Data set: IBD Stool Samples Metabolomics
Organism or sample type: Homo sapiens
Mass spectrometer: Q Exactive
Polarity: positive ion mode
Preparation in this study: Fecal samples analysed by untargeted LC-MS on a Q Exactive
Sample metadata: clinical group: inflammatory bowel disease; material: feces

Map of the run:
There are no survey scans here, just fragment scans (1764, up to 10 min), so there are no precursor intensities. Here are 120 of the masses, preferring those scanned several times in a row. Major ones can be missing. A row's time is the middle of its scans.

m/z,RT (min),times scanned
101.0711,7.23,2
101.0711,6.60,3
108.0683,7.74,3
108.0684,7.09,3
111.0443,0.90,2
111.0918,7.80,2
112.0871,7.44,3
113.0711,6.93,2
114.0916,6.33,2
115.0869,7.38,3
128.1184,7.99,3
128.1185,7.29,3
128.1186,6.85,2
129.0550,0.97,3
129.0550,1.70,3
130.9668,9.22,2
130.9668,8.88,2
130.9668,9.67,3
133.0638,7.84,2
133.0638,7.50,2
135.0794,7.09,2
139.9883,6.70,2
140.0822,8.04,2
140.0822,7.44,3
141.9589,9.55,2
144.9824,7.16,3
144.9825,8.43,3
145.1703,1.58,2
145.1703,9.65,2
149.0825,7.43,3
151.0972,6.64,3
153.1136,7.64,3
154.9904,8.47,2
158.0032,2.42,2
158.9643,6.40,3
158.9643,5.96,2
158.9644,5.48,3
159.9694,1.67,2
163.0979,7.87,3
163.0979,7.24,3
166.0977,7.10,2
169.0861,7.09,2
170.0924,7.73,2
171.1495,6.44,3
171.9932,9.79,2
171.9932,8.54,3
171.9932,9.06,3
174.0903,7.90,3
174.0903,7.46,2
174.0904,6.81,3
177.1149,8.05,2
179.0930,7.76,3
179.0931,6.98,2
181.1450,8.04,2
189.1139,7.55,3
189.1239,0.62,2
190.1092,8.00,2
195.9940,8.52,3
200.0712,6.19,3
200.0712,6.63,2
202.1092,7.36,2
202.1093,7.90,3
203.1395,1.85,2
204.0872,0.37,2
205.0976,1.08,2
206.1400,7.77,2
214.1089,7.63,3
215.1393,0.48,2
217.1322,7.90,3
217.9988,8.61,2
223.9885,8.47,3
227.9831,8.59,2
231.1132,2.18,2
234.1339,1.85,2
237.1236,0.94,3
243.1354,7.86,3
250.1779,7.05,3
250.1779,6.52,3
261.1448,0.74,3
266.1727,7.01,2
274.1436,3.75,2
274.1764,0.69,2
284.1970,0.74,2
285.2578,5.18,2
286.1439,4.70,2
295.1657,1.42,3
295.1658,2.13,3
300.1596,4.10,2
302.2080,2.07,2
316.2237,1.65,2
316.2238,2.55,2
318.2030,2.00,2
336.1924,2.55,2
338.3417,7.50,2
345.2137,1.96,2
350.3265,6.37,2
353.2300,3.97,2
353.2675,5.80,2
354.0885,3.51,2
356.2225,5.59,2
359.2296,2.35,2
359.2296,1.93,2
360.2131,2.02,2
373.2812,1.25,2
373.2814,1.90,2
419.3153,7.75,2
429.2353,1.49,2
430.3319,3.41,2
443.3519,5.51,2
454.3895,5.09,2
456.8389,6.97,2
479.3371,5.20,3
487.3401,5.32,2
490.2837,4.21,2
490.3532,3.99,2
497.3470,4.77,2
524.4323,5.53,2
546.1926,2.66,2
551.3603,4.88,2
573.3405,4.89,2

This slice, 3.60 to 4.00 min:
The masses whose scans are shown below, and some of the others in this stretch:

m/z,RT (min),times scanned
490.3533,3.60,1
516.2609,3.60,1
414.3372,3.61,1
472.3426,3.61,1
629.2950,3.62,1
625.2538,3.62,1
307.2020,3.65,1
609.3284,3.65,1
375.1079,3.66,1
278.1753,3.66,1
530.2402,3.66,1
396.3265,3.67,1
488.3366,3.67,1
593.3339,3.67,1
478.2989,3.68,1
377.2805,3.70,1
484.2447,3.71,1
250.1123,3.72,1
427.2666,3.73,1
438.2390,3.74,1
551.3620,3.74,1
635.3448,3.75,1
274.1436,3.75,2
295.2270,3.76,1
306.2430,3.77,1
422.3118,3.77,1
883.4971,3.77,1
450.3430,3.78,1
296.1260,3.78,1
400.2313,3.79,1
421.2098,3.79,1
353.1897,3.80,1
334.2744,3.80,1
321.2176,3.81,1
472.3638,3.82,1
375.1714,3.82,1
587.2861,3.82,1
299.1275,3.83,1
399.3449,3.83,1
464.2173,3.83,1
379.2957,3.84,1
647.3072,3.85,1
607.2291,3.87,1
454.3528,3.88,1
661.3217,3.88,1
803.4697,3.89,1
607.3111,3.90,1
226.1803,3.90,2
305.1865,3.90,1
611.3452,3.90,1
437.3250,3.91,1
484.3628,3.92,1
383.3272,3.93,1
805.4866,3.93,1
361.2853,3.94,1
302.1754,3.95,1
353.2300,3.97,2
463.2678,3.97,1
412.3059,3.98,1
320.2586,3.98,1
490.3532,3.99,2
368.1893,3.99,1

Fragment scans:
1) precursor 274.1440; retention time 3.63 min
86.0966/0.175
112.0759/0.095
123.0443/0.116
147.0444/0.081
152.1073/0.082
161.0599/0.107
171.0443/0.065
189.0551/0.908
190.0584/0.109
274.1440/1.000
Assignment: [M+H]+ of C16H19NO3; best candidate, uncertain: O=C(C=CC=Cc1ccc(O)c(O)c1)N1CCCCC1. (p = 0.66). Likely class: Piperidines.
Structure candidates for C16H19NO3 [M+H]+, most likely first:
- O=C(C=CC=Cc1ccc(O)c(O)c1)N1CCCCC1, p=0.66
- other, p=0.34
Assigned peaks:
- m/z 86.0966 C5H12N+ loss of C11H8O3
- m/z 112.0759 C6H10NO+ loss of C10H10O2
- m/z 123.0443 C7H7O2+ loss of C9H13NO
- m/z 147.0444 C9H7O2+ loss of C7H13NO
- m/z 152.1073 C9H14NO+ loss of C7H6O2
- m/z 161.0599 C10H9O2+ loss of C6H11NO
- m/z 171.0443 C11H7O2+ loss of C5H13NO
- m/z 189.0551 C11H9O3+ loss of C5H11N
- m/z 274.1440 C16H20NO3+ (precursor)

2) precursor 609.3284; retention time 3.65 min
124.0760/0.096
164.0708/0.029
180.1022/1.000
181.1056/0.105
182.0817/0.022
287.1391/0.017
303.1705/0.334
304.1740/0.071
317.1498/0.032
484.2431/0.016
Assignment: Best ion formula, uncertain: C33H45N4O7+. (p = 0.87). Likely class: Tetrapyrroles and derivatives.
Assigned peaks:
- m/z 124.0760 C7H10NO+
- m/z 180.1022 C10H14NO2+
- m/z 303.1705 C17H23N2O3+

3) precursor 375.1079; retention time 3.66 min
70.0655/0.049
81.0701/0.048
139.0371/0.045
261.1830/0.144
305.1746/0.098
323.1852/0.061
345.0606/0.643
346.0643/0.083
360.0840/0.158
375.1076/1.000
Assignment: Ion C19H19O8+, likely [M+H]+ of C19H18O8; structure open. (p = 0.90). Likely class: Flavonoids.
Structure candidates for C19H18O8 [M+H]+, most likely first:
- skullcapflavone II, COc1cccc(O)c1-c1cc(=O)c2c(O)c(OC)c(OC)c(OC)c2o1, p=0.08
- Ternatin, COc1cc(-c2oc3c(OC)c(OC)cc(O)c3c(=O)c2OC)ccc1O, p=0.08
- other, p=0.84
Assigned peaks:
- m/z 81.0701 C6H9+
- m/z 345.0606 C17H13O8+ loss of C2H6
- m/z 360.0840 C18H16O8+•
- m/z 375.1076 C19H19O8+ (precursor)

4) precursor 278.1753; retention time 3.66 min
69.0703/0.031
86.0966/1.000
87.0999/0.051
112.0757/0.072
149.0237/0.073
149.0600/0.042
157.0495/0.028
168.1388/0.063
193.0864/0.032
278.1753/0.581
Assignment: [M+H]+ of C16H23NO3, probably O=C(CCCCc1ccc(O)c(O)c1)N1CCCCC1. (p = 0.78). Likely class: Piperidines.
Structure candidates for C16H23NO3 [M+H]+, most likely first:
- O=C(CCCCc1ccc(O)c(O)c1)N1CCCCC1, p=0.78
- other, p=0.22
Assigned peaks:
- m/z 86.0966 C5H12N+ (piece *N1CCCCC1)
- m/z 112.0757 C6H10NO+ (piece *C(=O)N1CCCCC1)
- m/z 149.0237 C8H5O3+ loss of C8H19N
- m/z 149.0600 C9H9O2+ loss of C7H15NO
- m/z 168.1388 C10H18NO+ (piece *CCCCC(=O)N1CCCCC1)
- m/z 278.1753 C16H24NO3+ (precursor)

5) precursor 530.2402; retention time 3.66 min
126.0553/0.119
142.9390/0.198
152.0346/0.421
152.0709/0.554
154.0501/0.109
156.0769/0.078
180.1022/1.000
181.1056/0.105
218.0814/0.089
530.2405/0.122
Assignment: By mass alone: 156.0769 C6H10N3O2+, 154.0501 C7H8NO3+, 152.0709 C8H10NO2+, 126.0553 C6H8NO2+. Formula candidates: C29H32N5O5+ 0.13. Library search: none.

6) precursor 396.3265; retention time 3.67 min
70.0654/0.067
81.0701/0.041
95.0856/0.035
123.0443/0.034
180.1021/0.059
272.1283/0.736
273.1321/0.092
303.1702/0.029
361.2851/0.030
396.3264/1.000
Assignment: Composition C27H42NO+; not identified further. This ion alone may not settle the call.

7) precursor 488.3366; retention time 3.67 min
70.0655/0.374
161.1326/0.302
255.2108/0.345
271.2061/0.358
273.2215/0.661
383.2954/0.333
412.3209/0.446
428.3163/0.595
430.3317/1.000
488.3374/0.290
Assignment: [M+H]+ of C29H45NO5; a weak lead is CC(=O)OC1CCC2(C)C(CCC3C2CCC2(C)C3CC3OC4(OCC(C)CC4=NO)C(C)C32)C1 or something close to it. (p = 0.50). Likely class: Steroids and steroid derivatives.
Structure candidates for C29H45NO5 [M+H]+, most likely first:
- CC(=O)OC1CCC2(C)C(CCC3C2CCC2(C)C3CC3OC4(OCC(C)CC4=NO)C(C)C32)C1, p=0.16
- CC(=O)OC1CCC2(C)C(CCC3C2CCC2(C)C3CC3OC4(CC(C)CO4)C(=NO)C(C)C32)C1, p=0.04
- other, p=0.80
Assigned peaks:
- m/z 70.0655 C4H8N+
- m/z 161.1326 C12H17+
- m/z 255.2108 C19H27+
- m/z 271.2061 C19H27O+
- m/z 273.2215 C19H29O+
- m/z 383.2954 C26H39O2+ loss of C3H7NO3
- m/z 412.3209 C27H42NO2+ loss of C2H4O3
- m/z 428.3163 C27H42NO3+ loss of C2H4O2
- m/z 430.3317 C27H44NO3+ loss of C2H2O2
- m/z 488.3374 C29H46NO5+ (precursor)

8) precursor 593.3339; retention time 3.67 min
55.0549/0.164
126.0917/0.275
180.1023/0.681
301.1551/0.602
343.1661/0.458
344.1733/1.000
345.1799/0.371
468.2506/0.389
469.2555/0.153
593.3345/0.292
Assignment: Ion C33H45N4O6+, likely [M+H]+ of C33H44N4O6; structure open. (p = 0.84). Likely class: Tetrapyrroles and derivatives.
Structure candidates for C33H44N4O6 [M+H]+, most likely first:
- CCC1=C(C)C(Cc2[nH]c(C=C3N=C(CC4NC(=O)C(C)C4CC)C(C)=C3CCC(=O)O)c(CCC(=O)O)c2C)NC1=O (in silico), p=0.16
- other, p=0.84
Assigned peaks:
- m/z 55.0549 C4H7+
- m/z 126.0917 C7H12NO+
- m/z 180.1023 C10H14NO2+
- m/z 301.1551 C17H21N2O3+
- m/z 343.1661 C19H23N2O4+
- m/z 344.1733 C19H24N2O4+•
- m/z 468.2506 C26H34N3O5+ loss of C7H11NO
- m/z 593.3345 C33H45N4O6+ (precursor)

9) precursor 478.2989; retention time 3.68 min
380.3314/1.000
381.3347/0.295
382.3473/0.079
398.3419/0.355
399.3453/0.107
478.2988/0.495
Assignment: Best ion formula, uncertain: C27H44NO4S+. (p = 0.63). Likely class: Steroids and steroid derivatives.
Assigned peaks:
- m/z 380.3314 C27H42N+ loss of H2O4S
- m/z 382.3473 C27H44N+ loss of O4S
- m/z 398.3419 C27H44NO+ loss of SO3
- m/z 478.2988 C27H44NO4S+ (precursor)

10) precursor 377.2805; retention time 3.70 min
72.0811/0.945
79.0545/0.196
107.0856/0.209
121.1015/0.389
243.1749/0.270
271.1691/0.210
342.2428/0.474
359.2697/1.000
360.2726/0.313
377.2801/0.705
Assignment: Ion C22H37N2O3+, likely [M+H]+ of C22H36N2O3; structure open. (p = 0.93).
Assigned peaks:
- m/z 72.0811 C4H10N+
- m/z 79.0545 C6H7+
- m/z 107.0856 C8H11+
- m/z 121.1015 C9H13+
- m/z 243.1749 C17H23O+ loss of C5H14N2O2
- m/z 342.2428 C22H32NO2+ loss of H2O + NH3
- m/z 359.2697 C22H35N2O2+ loss of H2O
- m/z 377.2801 C22H37N2O3+ (precursor)

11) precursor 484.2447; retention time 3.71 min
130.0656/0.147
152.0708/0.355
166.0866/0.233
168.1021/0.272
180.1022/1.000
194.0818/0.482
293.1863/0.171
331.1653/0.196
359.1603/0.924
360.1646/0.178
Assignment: Ion C26H34N3O6+, likely [M+H]+ of C26H33N3O6; structure open. (p = 0.81). Likely class: Tetrapyrroles and derivatives.
Assigned peaks:
- m/z 130.0656 C9H8N+
- m/z 152.0708 C8H10NO2+
- m/z 166.0866 C9H12NO2+
- m/z 168.1021 C9H14NO2+
- m/z 180.1022 C10H14NO2+
- m/z 194.0818 C10H12NO3+
- m/z 293.1863 C16H25N2O3+ loss of C10H9NO3
- m/z 331.1653 C18H23N2O4+ loss of C8H11NO2
- m/z 359.1603 C19H23N2O5+ loss of C7H11NO

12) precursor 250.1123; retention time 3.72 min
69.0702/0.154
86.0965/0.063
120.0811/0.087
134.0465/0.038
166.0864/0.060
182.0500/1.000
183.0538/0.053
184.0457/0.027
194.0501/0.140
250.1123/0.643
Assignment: [M+H]+ of C11H15N5S; best candidate, uncertain: N-(3-methylbut-2-enyl)-2-methylsulfanyl-7H-purin-6-amine, CSc1nc(NCC=C(C)C)c2[nH]cnc2n1. (p = 0.60).
Structure candidates for C11H15N5S [M+H]+, most likely first:
- N-(3-methylbut-2-enyl)-2-methylsulfanyl-7H-purin-6-amine, CSc1nc(NCC=C(C)C)c2[nH]cnc2n1, p=0.60
- other, p=0.40
Assigned peaks:
- m/z 69.0702 C5H9+ loss of C6H7N5S
- m/z 86.0965 C5H12N+ loss of C6H4N4S
- m/z 120.0811 C8H10N+ loss of C3H6N4S
- m/z 182.0500 C6H8N5S+ loss of C5H8
- m/z 194.0501 C7H8N5S+ loss of C4H8
- m/z 250.1123 C11H16N5S+ (precursor)

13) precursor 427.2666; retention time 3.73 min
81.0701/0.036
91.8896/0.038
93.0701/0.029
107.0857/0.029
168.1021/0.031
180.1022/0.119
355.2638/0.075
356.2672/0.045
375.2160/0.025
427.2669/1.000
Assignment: Composition C21H40NaO7+; not identified further. (p = 0.93). Likely class: Fatty Acyls. This ion alone may not settle the call.
Assigned peaks:
- m/z 81.0701 C6H9+
- m/z 93.0701 C7H9+
- m/z 107.0857 C8H11+
- m/z 427.2669 C21H40NaO7+ (precursor)

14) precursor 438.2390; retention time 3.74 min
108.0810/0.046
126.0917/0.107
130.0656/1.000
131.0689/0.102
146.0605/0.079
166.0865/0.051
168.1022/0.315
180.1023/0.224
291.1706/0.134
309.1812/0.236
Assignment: Ion C25H32N3O4+, likely [M+H]+ of C25H31N3O4; structure open. (p = 0.72).
Assigned peaks:
- m/z 108.0810 C7H10N+
- m/z 126.0917 C7H12NO+
- m/z 130.0656 C9H8N+
- m/z 146.0605 C9H8NO+
- m/z 166.0865 C9H12NO2+
- m/z 168.1022 C9H14NO2+
- m/z 180.1023 C10H14NO2+
- m/z 291.1706 C16H23N2O3+ loss of C9H9NO
- m/z 309.1812 C16H25N2O4+ loss of C9H7N

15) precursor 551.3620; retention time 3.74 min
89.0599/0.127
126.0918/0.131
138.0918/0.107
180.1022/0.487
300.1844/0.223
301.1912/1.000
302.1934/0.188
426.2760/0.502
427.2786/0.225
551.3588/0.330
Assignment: Best ion formula, uncertain: C32H47N4O4+. (p = 0.50).
Assigned peaks:
- m/z 126.0918 C7H12NO+
- m/z 138.0918 C8H12NO+
- m/z 180.1022 C10H14NO2+
- m/z 300.1844 C18H24N2O2+•
- m/z 301.1912 C18H25N2O2+
- m/z 426.2760 C25H36N3O3+ loss of C7H11NO
- m/z 551.3588 C32H47N4O4+ (precursor)

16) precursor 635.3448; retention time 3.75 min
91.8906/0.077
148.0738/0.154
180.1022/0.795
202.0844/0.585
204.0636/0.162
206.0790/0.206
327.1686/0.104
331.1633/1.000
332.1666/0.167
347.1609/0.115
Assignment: Best ion formula, uncertain: C33H48N4NaO7+. (p = 0.72).
Assigned peaks:
- m/z 148.0738 C7H11NNaO+
- m/z 180.1022 C10H14NO2+
- m/z 202.0844 C10H13NNaO2+
- m/z 204.0636 C9H11NNaO3+
- m/z 206.0790 C9H13NNaO3+
- m/z 327.1686 C17H24N2NaO3+
- m/z 331.1633 C16H24N2NaO4+
- m/z 347.1609 C18H23N2O5+

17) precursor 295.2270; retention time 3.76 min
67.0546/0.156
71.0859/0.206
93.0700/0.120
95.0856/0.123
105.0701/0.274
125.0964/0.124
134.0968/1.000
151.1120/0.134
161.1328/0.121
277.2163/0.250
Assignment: Composition C18H31O3+; not identified further. (p = 1.00).
Assigned peaks:
- m/z 67.0546 C5H7+
- m/z 71.0859 C5H11+
- m/z 93.0700 C7H9+
- m/z 95.0856 C7H11+
- m/z 105.0701 C8H9+ loss of C10H22O3
- m/z 125.0964 C8H13O+ loss of C10H18O2
- m/z 151.1120 C10H15O+ loss of C8H16O2
- m/z 161.1328 C12H17+ loss of C6H14O3
- m/z 277.2163 C18H29O2+ loss of H2O

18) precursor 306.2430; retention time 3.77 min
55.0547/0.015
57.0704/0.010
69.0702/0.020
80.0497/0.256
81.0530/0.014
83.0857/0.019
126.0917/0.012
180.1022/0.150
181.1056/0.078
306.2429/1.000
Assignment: Composition C19H32NO2+; not identified further. (p = 1.00).
Structure candidates for C19H32NO2 [M]+, most likely first:
- 14-pyridin-1-ium-1-yltetradecanoic acid, O=C(O)CCCCCCCCCCCCC[n+]1ccccc1, p=0.27
- other, p=0.73
Assigned peaks:
- m/z 55.0547 C4H7+
- m/z 69.0702 C5H9+
- m/z 80.0497 C5H6N+
- m/z 83.0857 C6H11+
- m/z 126.0917 C7H12NO+ loss of C12H20O
- m/z 180.1022 C10H14NO2+ loss of C9H18
- m/z 306.2429 C19H32NO2+ (precursor)

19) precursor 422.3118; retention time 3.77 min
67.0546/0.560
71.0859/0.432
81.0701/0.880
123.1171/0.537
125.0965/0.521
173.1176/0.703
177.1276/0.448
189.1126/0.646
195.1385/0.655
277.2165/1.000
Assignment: Likely the lipid MG 18:1;O3 (C21H40O7, [M+NH4]+). (p = 0.84).
Assigned peaks:
- m/z 67.0546 C5H7+
- m/z 71.0859 C5H11+
- m/z 81.0701 C6H9+
- m/z 123.1171 C9H15+
- m/z 125.0965 C8H13O+
- m/z 173.1176 C9H17O3+
- m/z 177.1276 C12H17O+
- m/z 189.1126 C9H17O4+
- m/z 195.1385 C12H19O2+
- m/z 277.2165 C18H29O2+

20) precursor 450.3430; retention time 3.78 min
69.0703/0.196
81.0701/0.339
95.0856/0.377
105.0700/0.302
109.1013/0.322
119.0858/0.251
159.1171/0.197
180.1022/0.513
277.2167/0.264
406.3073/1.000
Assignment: By mass alone: 159.1171 C12H15+, 119.0858 C9H11+, 109.1013 C8H13+, 105.0700 C8H9+, 95.0856 C7H11+, 81.0701 C6H9+, 69.0703 C5H9+. Formula: undetermined. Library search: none.

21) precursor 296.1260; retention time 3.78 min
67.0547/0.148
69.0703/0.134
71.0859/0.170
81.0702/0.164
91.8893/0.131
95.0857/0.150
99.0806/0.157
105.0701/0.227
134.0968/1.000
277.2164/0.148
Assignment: Comes out with scan 1, and together they fit one molecule, C16H19NO3, as [M+H]+ there and [M+Na]+ here. That would make the ion C16H19NNaO3+.
Assigned peaks:
- m/z 67.0547 C5H7+
- m/z 69.0703 C5H9+
- m/z 71.0859 C5H11+
- m/z 81.0702 C6H9+
- m/z 95.0857 C7H11+
- m/z 99.0806 C6H11O+ loss of C10H8NNaO2
- m/z 105.0701 C8H9+ loss of C8H10NNaO3
- m/z 134.0968 C9H12N+ loss of C7H7NaO3

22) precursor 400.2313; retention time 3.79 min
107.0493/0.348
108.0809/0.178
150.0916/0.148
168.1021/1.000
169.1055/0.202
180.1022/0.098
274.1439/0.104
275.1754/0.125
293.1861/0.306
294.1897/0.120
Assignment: Best ion formula, uncertain: C23H31N2O4+. The selected precursor is its M+1 isotope peak. (p = 0.63)

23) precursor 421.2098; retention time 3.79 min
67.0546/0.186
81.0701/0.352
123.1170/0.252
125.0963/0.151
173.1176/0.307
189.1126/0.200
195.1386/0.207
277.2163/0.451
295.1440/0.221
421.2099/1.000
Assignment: Ion C23H30N2NaO4+, likely [M+Na]+ of C23H30N2O4; structure open. This ion alone may not settle the call. (p = 0.77).
Assigned peaks:
- m/z 67.0546 C5H7+
- m/z 81.0701 C6H9+
- m/z 123.1170 C9H15+
- m/z 125.0963 C8H13O+
- m/z 173.1176 C9H17O3+
- m/z 189.1126 C9H17O4+
- m/z 195.1386 C12H19O2+
- m/z 295.1440 C18H19N2O2+ loss of C5H11NaO2
- m/z 421.2099 C23H30N2NaO4+ (precursor)

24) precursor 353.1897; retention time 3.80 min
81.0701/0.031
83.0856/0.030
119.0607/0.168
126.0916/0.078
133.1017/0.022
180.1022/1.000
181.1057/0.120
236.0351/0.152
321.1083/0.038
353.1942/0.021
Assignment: By mass alone: 126.0916 C7H12NO+, 119.0607 C7H7N2+. Formula candidates: C18H29N2O3S+ 0.37. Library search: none.

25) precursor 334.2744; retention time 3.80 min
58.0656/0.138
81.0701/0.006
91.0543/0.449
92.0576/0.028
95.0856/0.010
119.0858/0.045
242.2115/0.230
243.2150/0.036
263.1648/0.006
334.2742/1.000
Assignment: Ion C21H36NO2+, likely [M]+ of C21H36NO2; structure open. (p = 0.98). Likely class: Benzene and substituted derivatives.
Structure candidates for C21H36NO2 [M]+, most likely first:
- C[N+](C)(CCCCCCCCCCCC(=O)O)Cc1ccccc1 (in silico), p=0.20
- other, p=0.80
Assigned peaks:
- m/z 58.0656 C3H8N+
- m/z 91.0543 C7H7+
- m/z 119.0858 C9H11+
- m/z 242.2115 C14H28NO2+ loss of C7H8
- m/z 334.2742 C21H36NO2+ (precursor)

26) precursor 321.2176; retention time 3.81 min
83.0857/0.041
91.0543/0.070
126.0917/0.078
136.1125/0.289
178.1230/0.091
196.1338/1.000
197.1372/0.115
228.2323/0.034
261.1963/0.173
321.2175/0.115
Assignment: Best ion formula, uncertain: C18H29N2O3+. (p = 0.81).
Assigned peaks:
- m/z 83.0857 C6H11+
- m/z 91.0543 C7H7+
- m/z 126.0917 C7H12NO+ loss of C11H17NO2
- m/z 136.1125 C9H14N+ loss of C9H15NO3
- m/z 178.1230 C11H16NO+ loss of C7H13NO2
- m/z 196.1338 C11H18NO2+ loss of C7H11NO
- m/z 261.1963 C16H25N2O+ loss of C2H4O2
- m/z 321.2175 C18H29N2O3+ (precursor)

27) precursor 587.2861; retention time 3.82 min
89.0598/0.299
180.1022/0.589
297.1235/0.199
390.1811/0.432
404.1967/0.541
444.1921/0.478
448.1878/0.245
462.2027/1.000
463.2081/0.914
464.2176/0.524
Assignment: Ion C33H39N4O6+, likely [M+H]+ of C33H38N4O6; structure open. (p = 0.93). Likely class: Tetrapyrroles and derivatives.
Assigned peaks:
- m/z 180.1022 C10H14NO2+
- m/z 297.1235 C17H17N2O3+
- m/z 390.1811 C23H24N3O3+ loss of C10H15NO3
- m/z 404.1967 C24H26N3O3+ loss of C9H13NO3
- m/z 444.1921 C26H26N3O4+ loss of C7H13NO2
- m/z 448.1878 C25H26N3O5+ loss of C8H13NO
- m/z 462.2027 C26H28N3O5+ loss of C7H11NO
- m/z 464.2176 C26H30N3O5+ loss of C7H9NO

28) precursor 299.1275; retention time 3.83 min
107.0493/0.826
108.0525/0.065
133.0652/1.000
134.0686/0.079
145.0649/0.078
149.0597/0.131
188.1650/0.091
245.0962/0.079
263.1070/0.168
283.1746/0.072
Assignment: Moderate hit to Enterolactone, O=C1OCC(Cc2cccc(O)c2)C1Cc1cccc(O)c1; C18H18O4 as [M+H]+. The formula is firmer than the structure. Belongs to Lignans, neolignans and related compounds > Furanoid lignans.
Assigned peaks:
- m/z 107.0493 C7H7O+ loss of C11H12O3
- m/z 133.0652 C9H9O+ loss of C9H10O3
- m/z 145.0649 C10H9O+ loss of C8H10O3
- m/z 149.0597 C9H9O2+ loss of C9H10O2
- m/z 245.0962 C18H13O+ loss of 3 H2O
- m/z 263.1070 C18H15O2+ loss of 2 H2O

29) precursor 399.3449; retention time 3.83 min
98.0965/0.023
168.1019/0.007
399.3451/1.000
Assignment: Best ion formula, uncertain: C27H44NO+. The selected precursor is its M+1 isotope peak. (p = 0.52)

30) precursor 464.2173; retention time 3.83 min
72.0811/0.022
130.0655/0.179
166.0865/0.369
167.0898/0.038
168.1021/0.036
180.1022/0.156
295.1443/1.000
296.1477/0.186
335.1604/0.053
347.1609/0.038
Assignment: Ion C26H30N3O5+, likely [M+H]+ of C26H29N3O5; structure open. (p = 0.75).
Structure candidates for C26H29N3O5 [M+H]+, most likely first:
- Cc1c(O)[nH]c(Cc2[nH]c(Cc3c[nH]c4ccccc34)c(C)c2CCC(=O)O)c1CCC(=O)O (in silico), p=0.07
- Cc1c(O)[nH]c(Cc2[nH]c(Cc3cc4ccccc4[nH]3)c(C)c2CCC(=O)O)c1CCC(=O)O (in silico), p=0.06
- other, p=0.87
Assigned peaks:
- m/z 130.0655 C9H8N+
- m/z 166.0865 C9H12NO2+
- m/z 180.1022 C10H14NO2+
- m/z 295.1443 C18H19N2O2+ loss of C8H11NO3
- m/z 335.1604 C17H23N2O5+ loss of C9H7N

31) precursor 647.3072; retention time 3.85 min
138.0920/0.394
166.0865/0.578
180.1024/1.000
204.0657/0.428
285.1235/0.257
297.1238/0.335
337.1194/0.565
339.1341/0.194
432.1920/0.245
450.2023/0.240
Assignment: Ion C35H43N4O8+, likely [M+H]+ of C35H42N4O8; structure open. (p = 0.94). Likely class: Tetrapyrroles and derivatives.
Structure candidates for C35H42N4O8 [M+H]+, most likely first:
- CCC1=C(C)C(Cc2[nH]c(C3c4[nH]c(Cc5[nH]c(C=O)c(C)c5CCO)c(C)c4C(=O)C3C(=O)OC)c(CCC(=O)O)c2C)NC1=O (in silico), p=0.13
- C=CC1=C(C)C(Cc2[nH]c(C3c4[nH]c(CC5(CO)NC(=O)C(C)=C5CC)c(C)c4C(=O)C3C(=O)OC)c(CCC(=O)O)c2C)NC1=O, p=0.06
- other, p=0.81
Assigned peaks:
- m/z 138.0920 C8H12NO+
- m/z 166.0865 C9H12NO2+
- m/z 180.1024 C10H14NO2+
- m/z 204.0657 C11H10NO3+
- m/z 285.1235 C16H17N2O3+
- m/z 297.1238 C17H17N2O3+
- m/z 337.1194 C19H17N2O4+
- m/z 339.1341 C19H19N2O4+
- m/z 432.1920 C25H26N3O4+
- m/z 450.2023 C25H28N3O5+ loss of C10H15NO3

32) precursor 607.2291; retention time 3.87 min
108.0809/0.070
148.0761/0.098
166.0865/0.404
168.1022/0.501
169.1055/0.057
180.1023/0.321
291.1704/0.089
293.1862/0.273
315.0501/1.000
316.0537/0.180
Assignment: By mass alone: 108.0809 C7H10N+. Formula candidates: C32H35N2O10+ 0.19. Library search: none.

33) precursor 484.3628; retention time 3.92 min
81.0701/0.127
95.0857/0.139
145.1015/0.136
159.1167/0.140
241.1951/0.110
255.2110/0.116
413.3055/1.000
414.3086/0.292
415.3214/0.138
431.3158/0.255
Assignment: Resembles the [M+NH4]+ spectrum of trihydroxycholestanoic acid (CC(CCCC(C)C1CCC2C3C(O)CC4CC(O)CCC4(C)C3CC(O)C12C)C(=O)O, m/z 468.3684); the precursor differs by +O. Likely C27H46O6, observed as [M+NH4]+. The scaffold is a hypothesis.
Assigned peaks:
- m/z 81.0701 C6H9+
- m/z 95.0857 C7H11+
- m/z 145.1015 C11H13+
- m/z 159.1167 C12H15+
- m/z 241.1951 C18H25+
- m/z 255.2110 C19H27+
- m/z 413.3055 C27H41O3+
- m/z 431.3158 C27H43O4+ loss of 2 H2O + NH3

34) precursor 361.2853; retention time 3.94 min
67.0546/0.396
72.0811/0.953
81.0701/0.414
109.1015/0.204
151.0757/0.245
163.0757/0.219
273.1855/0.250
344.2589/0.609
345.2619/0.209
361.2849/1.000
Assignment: Best ion formula, uncertain: C22H37N2O2+. (p = 0.52).
Assigned peaks:
- m/z 67.0546 C5H7+
- m/z 72.0811 C4H10N+
- m/z 81.0701 C6H9+
- m/z 109.1015 C8H13+
- m/z 151.0757 C9H11O2+
- m/z 163.0757 C10H11O2+ loss of C12H26N2
- m/z 273.1855 C18H25O2+ loss of C4H12N2
- m/z 344.2589 C22H34NO2+ loss of NH3
- m/z 361.2849 C22H37N2O2+ (precursor)

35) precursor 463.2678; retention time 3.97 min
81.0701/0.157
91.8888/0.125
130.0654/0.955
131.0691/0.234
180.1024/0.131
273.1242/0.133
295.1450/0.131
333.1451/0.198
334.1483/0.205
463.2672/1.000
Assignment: By mass alone: 130.0654 C9H8N+, 81.0701 C6H9+. Often a marker: 130.0654 (indole methylene); isomers are possible. Formula: undetermined. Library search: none.

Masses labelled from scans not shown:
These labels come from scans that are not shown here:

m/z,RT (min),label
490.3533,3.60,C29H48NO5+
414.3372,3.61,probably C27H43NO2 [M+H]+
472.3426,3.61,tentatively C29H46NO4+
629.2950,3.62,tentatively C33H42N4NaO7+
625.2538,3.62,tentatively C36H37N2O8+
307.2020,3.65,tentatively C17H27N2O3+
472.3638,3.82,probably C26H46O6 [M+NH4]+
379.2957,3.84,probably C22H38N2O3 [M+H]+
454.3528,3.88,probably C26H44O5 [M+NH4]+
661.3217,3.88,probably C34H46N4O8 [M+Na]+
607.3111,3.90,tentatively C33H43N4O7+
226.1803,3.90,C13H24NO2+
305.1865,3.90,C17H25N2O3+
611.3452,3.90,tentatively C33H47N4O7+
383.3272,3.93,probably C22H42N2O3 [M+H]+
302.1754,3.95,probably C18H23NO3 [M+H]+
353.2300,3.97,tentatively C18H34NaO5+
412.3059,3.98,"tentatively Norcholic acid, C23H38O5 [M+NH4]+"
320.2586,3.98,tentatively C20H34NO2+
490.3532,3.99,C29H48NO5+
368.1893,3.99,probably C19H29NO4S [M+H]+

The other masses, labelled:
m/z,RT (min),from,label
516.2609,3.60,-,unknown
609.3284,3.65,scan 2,tentatively C33H45N4O7+
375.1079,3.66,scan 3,probably C19H18O8 [M+H]+
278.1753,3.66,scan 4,"likely O=C(CCCCc1ccc(O)c(O)c1)N1CCCCC1, C16H23NO3 [M+H]+"
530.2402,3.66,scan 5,unknown
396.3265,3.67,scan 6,probably C27H42NO+
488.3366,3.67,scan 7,"tentatively CC(=O)OC1CCC2(C)C(CCC3C2CCC2(C)C3CC3OC4(OCC(C)CC4=NO)C(C)C32)C1 or an isomer, C29H45NO5 [M+H]+"
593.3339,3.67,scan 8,probably C33H44N4O6 [M+H]+
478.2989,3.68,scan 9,tentatively C27H44NO4S+
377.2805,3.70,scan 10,probably C22H36N2O3 [M+H]+
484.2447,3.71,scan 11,probably C26H33N3O6 [M+H]+
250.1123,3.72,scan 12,"tentatively N-(3-methylbut-2-enyl)-2-methylsulfanyl-7H-purin-6-amine, C11H15N5S [M+H]+"
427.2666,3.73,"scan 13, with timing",probably [M+Na]+ of the molecule that gives 422.3118 (likely MG 18:1;O3)
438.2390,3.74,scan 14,probably C25H31N3O4 [M+H]+
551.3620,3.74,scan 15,tentatively C32H47N4O4+
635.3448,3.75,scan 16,tentatively C33H48N4NaO7+
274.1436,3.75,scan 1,"tentatively O=C(C=CC=Cc1ccc(O)c(O)c1)N1CCCCC1, C16H19NO3 [M+H]+"
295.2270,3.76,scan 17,C18H31O3+
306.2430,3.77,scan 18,C19H32NO2+
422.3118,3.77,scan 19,"likely MG 18:1;O3, C21H40O7 [M+NH4]+"
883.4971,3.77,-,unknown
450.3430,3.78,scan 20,unknown
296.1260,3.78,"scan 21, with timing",probably [M+Na]+ of the molecule that gives 274.1436 (tentatively O=C(C=CC=Cc1ccc(O)c(O)c1)N1CCCCC1)
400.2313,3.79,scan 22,perhaps an isotope peak of C23H31N2O4+
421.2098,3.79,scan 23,probably C23H30N2O4 [M+Na]+
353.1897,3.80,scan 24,unknown
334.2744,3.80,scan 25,probably C21H36NO2 [M]+
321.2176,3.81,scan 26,tentatively C18H29N2O3+
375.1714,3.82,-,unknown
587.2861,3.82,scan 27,probably C33H38N4O6 [M+H]+
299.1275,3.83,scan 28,"tentatively Enterolactone or an isomer, C18H18O4 [M+H]+"
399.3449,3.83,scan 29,perhaps an isotope peak of C27H44NO+
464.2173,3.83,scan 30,probably C26H29N3O5 [M+H]+
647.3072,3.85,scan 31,probably C35H42N4O8 [M+H]+
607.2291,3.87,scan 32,unknown
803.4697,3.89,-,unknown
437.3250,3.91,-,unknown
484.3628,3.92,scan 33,probably C27H46O6 [M+NH4]+
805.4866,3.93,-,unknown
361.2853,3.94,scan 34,tentatively C22H37N2O2+
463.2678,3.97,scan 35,unknown

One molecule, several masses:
- At 3.75 min, 2 masses probably come from one molecule, tentatively O=C(C=CC=Cc1ccc(O)c(O)c1)N1CCCCC1 (C16H19NO3): 274.1436 [M+H]+ and 296.1260 [M+Na]+.
- At 3.77 min, 2 masses probably come from one molecule, likely MG 18:1;O3 (C21H40O7): 422.3118 [M+NH4]+ and 427.2666 [M+Na]+.